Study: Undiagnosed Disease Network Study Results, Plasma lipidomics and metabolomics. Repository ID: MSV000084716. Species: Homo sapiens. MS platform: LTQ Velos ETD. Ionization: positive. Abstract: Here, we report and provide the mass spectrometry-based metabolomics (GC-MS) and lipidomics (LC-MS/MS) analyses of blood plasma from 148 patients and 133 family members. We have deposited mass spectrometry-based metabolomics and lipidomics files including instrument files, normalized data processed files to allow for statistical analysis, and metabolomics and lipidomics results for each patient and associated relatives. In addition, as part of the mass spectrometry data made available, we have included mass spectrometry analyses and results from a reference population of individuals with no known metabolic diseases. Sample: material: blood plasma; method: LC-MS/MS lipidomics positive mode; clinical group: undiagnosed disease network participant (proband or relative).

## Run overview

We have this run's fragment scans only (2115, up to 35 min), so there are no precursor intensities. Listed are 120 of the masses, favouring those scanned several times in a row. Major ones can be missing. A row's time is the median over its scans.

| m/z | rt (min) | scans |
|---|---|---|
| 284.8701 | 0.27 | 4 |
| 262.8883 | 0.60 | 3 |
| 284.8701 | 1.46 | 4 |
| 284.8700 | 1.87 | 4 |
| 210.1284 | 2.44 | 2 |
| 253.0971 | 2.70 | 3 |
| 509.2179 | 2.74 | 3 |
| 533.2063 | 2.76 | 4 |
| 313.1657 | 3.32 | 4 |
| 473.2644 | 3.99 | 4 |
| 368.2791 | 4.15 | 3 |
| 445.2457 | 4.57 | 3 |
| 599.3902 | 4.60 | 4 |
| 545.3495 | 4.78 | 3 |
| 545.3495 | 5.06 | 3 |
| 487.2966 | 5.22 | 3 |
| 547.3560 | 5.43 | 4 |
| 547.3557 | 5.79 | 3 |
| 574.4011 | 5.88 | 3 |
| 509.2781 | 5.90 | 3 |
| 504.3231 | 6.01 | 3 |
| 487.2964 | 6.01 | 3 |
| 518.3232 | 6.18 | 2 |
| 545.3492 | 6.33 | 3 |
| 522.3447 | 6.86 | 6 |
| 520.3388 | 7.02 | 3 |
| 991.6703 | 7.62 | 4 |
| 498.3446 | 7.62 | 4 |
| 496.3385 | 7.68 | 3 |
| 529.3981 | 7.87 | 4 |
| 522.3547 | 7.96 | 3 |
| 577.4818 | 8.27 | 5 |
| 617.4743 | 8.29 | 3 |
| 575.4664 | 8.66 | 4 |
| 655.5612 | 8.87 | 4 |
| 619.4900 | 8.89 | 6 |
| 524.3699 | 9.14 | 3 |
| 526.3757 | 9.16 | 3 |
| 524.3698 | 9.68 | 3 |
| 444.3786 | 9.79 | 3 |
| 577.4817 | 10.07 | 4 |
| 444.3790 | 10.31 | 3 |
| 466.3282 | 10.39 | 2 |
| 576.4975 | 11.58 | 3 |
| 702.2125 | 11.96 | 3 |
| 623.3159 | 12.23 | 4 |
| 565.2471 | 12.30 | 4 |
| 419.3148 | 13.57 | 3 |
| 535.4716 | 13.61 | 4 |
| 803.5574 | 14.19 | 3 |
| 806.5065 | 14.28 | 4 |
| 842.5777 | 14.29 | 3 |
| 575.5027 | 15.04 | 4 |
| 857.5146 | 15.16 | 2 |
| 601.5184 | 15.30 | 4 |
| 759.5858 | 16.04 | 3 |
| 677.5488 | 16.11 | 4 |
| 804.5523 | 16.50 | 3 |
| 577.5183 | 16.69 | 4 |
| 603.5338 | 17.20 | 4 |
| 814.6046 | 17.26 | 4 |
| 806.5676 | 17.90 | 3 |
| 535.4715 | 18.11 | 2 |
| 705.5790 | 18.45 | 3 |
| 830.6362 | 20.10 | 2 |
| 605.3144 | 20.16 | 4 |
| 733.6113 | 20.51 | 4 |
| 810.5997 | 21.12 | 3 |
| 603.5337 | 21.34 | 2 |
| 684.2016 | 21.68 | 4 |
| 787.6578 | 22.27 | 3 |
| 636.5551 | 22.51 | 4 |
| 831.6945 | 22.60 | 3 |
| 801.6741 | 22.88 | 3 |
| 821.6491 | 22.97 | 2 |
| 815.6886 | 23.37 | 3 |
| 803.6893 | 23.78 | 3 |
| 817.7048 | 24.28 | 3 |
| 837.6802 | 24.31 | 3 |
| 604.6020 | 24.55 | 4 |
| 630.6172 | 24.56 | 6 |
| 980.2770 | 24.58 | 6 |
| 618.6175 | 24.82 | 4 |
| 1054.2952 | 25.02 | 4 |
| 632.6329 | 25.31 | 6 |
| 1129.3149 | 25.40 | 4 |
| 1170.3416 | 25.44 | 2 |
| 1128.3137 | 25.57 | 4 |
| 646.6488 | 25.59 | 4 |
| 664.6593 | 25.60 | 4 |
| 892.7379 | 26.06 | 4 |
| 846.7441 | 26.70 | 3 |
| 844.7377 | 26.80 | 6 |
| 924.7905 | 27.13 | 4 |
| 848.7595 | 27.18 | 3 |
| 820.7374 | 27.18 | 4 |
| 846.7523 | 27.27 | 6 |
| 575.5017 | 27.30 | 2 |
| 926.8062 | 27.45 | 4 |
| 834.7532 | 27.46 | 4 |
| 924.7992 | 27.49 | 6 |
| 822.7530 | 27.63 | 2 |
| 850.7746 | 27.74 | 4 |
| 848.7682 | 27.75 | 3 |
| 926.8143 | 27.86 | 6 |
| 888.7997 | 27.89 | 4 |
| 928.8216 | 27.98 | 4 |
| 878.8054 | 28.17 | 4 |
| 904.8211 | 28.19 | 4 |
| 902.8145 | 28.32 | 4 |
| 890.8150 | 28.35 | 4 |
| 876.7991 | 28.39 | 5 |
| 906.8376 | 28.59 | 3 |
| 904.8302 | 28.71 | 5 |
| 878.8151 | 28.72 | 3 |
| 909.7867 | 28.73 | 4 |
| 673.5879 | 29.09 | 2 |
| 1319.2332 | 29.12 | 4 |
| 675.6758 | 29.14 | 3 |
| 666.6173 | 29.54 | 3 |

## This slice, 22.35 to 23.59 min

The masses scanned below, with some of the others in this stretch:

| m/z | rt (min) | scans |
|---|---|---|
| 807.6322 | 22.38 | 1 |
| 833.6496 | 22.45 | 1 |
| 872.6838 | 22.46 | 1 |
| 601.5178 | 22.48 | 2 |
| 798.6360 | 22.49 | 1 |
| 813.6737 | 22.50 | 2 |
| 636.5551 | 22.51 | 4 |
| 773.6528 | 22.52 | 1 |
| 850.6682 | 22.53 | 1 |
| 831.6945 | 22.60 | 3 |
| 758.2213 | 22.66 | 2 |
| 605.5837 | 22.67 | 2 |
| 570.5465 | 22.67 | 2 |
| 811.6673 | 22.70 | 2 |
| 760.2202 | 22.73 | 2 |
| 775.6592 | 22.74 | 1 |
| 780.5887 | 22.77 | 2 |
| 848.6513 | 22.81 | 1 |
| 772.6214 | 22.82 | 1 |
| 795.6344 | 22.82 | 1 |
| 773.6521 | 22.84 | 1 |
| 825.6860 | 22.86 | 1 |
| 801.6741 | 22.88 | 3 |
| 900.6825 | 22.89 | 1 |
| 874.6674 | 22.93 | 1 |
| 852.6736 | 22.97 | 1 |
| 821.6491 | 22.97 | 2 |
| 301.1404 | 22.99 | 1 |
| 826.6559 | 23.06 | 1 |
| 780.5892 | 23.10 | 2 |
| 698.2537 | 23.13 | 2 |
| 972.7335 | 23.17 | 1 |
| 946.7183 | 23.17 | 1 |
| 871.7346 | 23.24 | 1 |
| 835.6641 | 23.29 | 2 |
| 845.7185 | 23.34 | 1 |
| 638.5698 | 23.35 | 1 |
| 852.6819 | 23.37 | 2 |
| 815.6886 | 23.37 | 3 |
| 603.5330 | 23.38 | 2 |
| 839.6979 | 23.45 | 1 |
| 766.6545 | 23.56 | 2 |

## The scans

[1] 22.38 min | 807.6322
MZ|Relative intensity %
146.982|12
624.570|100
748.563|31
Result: A weak lead: SM 40:2;O2, C45H89N2O6P, [M+Na]+. Estimated probability 0.51.
Peaks:
  146.982: C2H5NaO4P+
  624.570: C40H75NNaO2+
  748.563: C42H80NNaO6P+ (loss of C3H9N)

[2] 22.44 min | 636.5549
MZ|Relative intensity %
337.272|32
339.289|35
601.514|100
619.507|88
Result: The ion is C39H74NO5+. A better scan would help confirm this.

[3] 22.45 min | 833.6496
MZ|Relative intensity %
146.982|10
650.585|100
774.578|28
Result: Probably SM 42:3;O2, C47H91N2O6P, as [M+Na]+. Estimated probability 0.84.
Peaks:
  146.982: C2H5NaO4P+
  774.578: C44H82NNaO6P+ (loss of C3H9N)

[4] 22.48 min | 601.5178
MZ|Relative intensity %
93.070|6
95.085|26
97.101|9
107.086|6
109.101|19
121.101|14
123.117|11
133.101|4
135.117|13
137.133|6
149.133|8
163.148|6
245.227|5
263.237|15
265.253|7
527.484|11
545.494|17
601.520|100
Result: Best ion formula, uncertain: C39H69O4+. Estimated probability 0.85.
Peaks:
  93.070: C7H9+
  95.085: C7H11+
  97.101: C7H13+
  107.086: C8H11+
  109.101: C8H13+
  121.101: C9H13+
  123.117: C9H15+
  133.101: C10H13+
  135.117: C10H15+
  137.133: C10H17+
  149.133: C11H17+
  163.148: C12H19+
  245.227: C18H29+
  263.237: C18H31O+
  265.253: C18H33O+
  527.484: C36H63O2+ (loss of C3H6O2)
  545.494: C36H65O3+ (loss of C3H4O)
  601.520: C39H69O4+ precursor

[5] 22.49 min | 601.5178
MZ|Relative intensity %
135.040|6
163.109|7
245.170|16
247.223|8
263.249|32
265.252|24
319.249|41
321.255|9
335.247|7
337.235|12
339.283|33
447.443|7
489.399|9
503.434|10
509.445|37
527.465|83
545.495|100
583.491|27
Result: Best ion formula, uncertain: C39H69O4+.

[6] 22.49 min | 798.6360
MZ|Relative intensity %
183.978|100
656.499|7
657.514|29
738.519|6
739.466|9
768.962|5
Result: Best ion formula, uncertain: C46H89NO7P+. A better scan would help confirm this.

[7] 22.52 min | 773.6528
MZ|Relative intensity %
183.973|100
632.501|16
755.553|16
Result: Best ion formula, uncertain: C44H90N2O6P+. A better scan would help confirm this. Some main peaks are unassigned, so the spectrum may be mixed.

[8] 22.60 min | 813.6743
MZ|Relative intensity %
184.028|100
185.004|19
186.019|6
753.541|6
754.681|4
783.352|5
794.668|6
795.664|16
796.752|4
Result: A weak lead: SM 42:3;O2, C47H91N2O6P, [M+H]+. What was isolated is the M+2 isotope of that ion. Estimated probability 0.58.

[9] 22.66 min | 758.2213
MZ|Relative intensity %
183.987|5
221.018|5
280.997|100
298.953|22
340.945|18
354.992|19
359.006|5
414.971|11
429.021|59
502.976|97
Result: Likely siloxane background ion. A better scan would help confirm this. Estimated probability 0.93.

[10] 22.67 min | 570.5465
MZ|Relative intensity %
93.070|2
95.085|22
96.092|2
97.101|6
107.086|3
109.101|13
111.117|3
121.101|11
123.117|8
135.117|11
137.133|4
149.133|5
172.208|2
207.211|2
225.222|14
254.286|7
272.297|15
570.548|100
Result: Best ion formula, uncertain: C35H72NO4+. A better scan would help confirm this. Estimated probability 0.73.
Peaks:
  93.070: C7H9+
  95.085: C7H11+
  97.101: C7H13+
  107.086: C8H11+
  109.101: C8H13+
  111.117: C8H15+
  121.101: C9H13+
  123.117: C9H15+
  135.117: C10H15+
  137.133: C10H17+
  149.133: C11H17+
  207.211: C15H27+
  225.222: C15H29O+
  570.548: C35H72NO4+ precursor

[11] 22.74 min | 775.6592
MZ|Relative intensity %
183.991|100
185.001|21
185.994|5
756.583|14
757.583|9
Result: A weak lead: PE-Cer 42:1;O2, C44H89N2O6P, [M+H]+. What was isolated is the M+2 isotope of that ion. Estimated probability 0.54.

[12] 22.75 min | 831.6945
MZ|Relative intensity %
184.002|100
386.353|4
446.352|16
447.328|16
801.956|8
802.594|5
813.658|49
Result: Best ion formula, uncertain: C47H96N2O7P+. A better scan would help confirm this.

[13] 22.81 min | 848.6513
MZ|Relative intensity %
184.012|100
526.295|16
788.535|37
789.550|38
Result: Best ion formula, uncertain: C50H91NO7P+. A better scan would help confirm this.

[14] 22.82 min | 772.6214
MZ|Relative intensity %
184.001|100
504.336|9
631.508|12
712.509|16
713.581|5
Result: Best ion formula, uncertain: C44H87NO7P+. Estimated probability 0.68. Likely class: Glycerophospholipids.
Peaks:
  184.001: C3H7NO6P+
  631.508: C36H72O6P+

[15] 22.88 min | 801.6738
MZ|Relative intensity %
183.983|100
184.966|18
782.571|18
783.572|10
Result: Best ion formula, uncertain: C46H92N2O6P+. What was isolated is the M+2 isotope of that ion.

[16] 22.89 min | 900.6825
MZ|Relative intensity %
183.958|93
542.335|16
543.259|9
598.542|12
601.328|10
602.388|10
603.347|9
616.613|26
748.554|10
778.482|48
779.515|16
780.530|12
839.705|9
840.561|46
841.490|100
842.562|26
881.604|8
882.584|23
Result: Best ion formula, uncertain: C54H95NO7P+. A better scan would help confirm this. Some main peaks are unassigned, so the spectrum may be mixed.

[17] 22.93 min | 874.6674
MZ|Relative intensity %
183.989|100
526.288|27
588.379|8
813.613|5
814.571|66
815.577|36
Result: Best ion formula, uncertain: C52H93NO7P+. A better scan would help confirm this.

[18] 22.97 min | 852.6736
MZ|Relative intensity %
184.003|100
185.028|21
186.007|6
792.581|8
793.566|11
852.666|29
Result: A weak lead: PC 42:3, C50H94NO8P, [M+H-H2O]+. What was isolated is the M+2 isotope of that ion. Estimated probability 0.58.

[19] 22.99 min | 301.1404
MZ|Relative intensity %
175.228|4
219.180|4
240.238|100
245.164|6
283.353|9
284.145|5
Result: The ion is C16H22NaO4+. This ion alone may not settle the call. Some main peaks are unassigned, so the spectrum may be mixed.

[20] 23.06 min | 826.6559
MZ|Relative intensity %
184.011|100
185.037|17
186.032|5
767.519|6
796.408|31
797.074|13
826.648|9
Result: Best ion formula, uncertain: C48H91NO7P+. What was isolated is the M+2 isotope of that ion.

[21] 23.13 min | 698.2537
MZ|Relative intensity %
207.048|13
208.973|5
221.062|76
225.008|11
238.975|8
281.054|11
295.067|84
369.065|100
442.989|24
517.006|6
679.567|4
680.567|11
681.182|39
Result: Likely siloxane background ion. A better scan would help confirm this. Estimated probability 0.93.

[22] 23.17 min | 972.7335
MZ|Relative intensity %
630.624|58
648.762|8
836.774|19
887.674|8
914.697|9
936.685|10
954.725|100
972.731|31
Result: Probably Hex2Cer 42:2;O2, C54H101NO13, as [M+H]+. Estimated probability 0.76.
Peaks:
  954.725: C54H100NO12+ (loss of H2O)
  972.731: C54H102NO13+ precursor

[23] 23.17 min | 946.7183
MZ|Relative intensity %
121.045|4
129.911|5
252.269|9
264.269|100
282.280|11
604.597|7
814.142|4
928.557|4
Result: C52H100NO13+; most likely C52H99NO13 as [M+H]+. No structure assigned. Estimated probability 0.93. Likely class: Sphingolipids. A better scan would help confirm this.
Peaks:
  252.269: C17H34N+
  264.269: C18H34N+
  282.280: C18H36NO+

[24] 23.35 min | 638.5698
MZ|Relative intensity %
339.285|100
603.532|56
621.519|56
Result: The ion is C39H76NO5+. Some main peaks are unassigned, so the spectrum may be mixed.

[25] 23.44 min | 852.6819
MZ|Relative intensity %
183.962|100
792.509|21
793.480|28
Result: Best ion formula, uncertain: C50H95NO7P+. A better scan would help confirm this. Some main peaks are unassigned, so the spectrum may be mixed.

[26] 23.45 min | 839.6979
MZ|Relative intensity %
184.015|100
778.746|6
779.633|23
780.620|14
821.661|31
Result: C49H96N2O6P+; most likely C49H95N2O6P as [M+H]+. No structure assigned. Estimated probability 0.85. Likely class: Sphingolipids. A better scan would help confirm this.
Peaks:
  184.015: C7H7NO3P+
  779.633: C47H88O6P+ (loss of C2H8N2)

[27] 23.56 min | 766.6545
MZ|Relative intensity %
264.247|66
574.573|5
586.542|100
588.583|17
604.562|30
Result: C46H88NO7+; most likely C46H89NO8 as [M+H-H2O]+. No structure assigned. A better scan would help confirm this. Estimated probability 0.92.
Peaks:
  586.542: C35H72NO5+

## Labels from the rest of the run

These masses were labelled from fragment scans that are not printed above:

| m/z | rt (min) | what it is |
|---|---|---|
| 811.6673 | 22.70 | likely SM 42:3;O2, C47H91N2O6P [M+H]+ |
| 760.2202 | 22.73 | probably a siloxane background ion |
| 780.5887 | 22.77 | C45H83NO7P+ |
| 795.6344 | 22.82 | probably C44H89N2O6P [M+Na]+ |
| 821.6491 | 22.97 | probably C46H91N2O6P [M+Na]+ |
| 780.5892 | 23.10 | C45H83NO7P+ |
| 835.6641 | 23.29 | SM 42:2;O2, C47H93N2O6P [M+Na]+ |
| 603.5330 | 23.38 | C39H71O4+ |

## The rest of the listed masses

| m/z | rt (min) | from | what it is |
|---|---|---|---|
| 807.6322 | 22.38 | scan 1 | tentatively SM 40:2;O2, C45H89N2O6P [M+Na]+ |
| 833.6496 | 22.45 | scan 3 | likely SM 42:3;O2, C47H91N2O6P [M+Na]+ |
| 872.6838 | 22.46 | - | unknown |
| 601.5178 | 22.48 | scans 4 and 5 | tentatively C39H69O4+ |
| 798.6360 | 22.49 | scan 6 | tentatively C46H89NO7P+ |
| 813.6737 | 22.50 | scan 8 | perhaps an isotope peak of C47H92N2O6P+ |
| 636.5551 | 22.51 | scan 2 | probably C39H74NO5+ |
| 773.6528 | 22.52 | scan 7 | tentatively C44H90N2O6P+ (the spectrum may be mixed) |
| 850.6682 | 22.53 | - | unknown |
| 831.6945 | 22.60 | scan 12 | tentatively C47H96N2O7P+ |
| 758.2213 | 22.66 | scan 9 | probably a siloxane background ion |
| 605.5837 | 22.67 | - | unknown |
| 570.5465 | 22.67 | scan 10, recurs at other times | tentatively C35H72NO4+ (perhaps background, or a peak's tail) |
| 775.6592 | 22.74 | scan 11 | perhaps an isotope peak of C44H90N2O6P+ |
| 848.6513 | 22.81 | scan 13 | tentatively C50H91NO7P+ |
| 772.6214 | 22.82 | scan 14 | tentatively C44H87NO7P+ |
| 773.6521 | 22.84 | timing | probably [M+H]+ of the molecule that gives 795.6344 (C44H89N2O6P) |
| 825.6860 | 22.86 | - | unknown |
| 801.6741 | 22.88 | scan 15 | perhaps an isotope peak of C46H92N2O6P+ |
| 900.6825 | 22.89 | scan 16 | tentatively C54H95NO7P+ (the spectrum may be mixed) |
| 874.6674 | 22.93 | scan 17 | tentatively C52H93NO7P+ |
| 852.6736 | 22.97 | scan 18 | perhaps an isotope peak of C50H93NO7P+ |
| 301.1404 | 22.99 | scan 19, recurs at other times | probably C16H22NaO4+ (the spectrum may be mixed) (perhaps background, or a peak's tail) |
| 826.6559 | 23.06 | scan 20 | perhaps an isotope peak of C48H91NO7P+ |
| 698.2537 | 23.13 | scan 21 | probably a siloxane background ion |
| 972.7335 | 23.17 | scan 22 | likely Hex2Cer 42:2;O2, C54H101NO13 [M+H]+ |
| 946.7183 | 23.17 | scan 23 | probably C52H99NO13 [M+H]+ |
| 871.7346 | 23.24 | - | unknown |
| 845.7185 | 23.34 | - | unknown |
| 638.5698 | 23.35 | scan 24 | probably C39H76NO5+ (the spectrum may be mixed) |
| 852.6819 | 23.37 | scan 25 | tentatively C50H95NO7P+ (the spectrum may be mixed) |
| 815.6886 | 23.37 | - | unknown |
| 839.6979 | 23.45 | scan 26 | probably C49H95N2O6P [M+H]+ |
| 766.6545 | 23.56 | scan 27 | probably C46H89NO8 [M+H-H2O]+ |

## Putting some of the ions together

- At 22.82 min, 2 masses probably come from one molecule, C44H89N2O6P: 795.6344 [M+Na]+ and 773.6521 [M+H]+.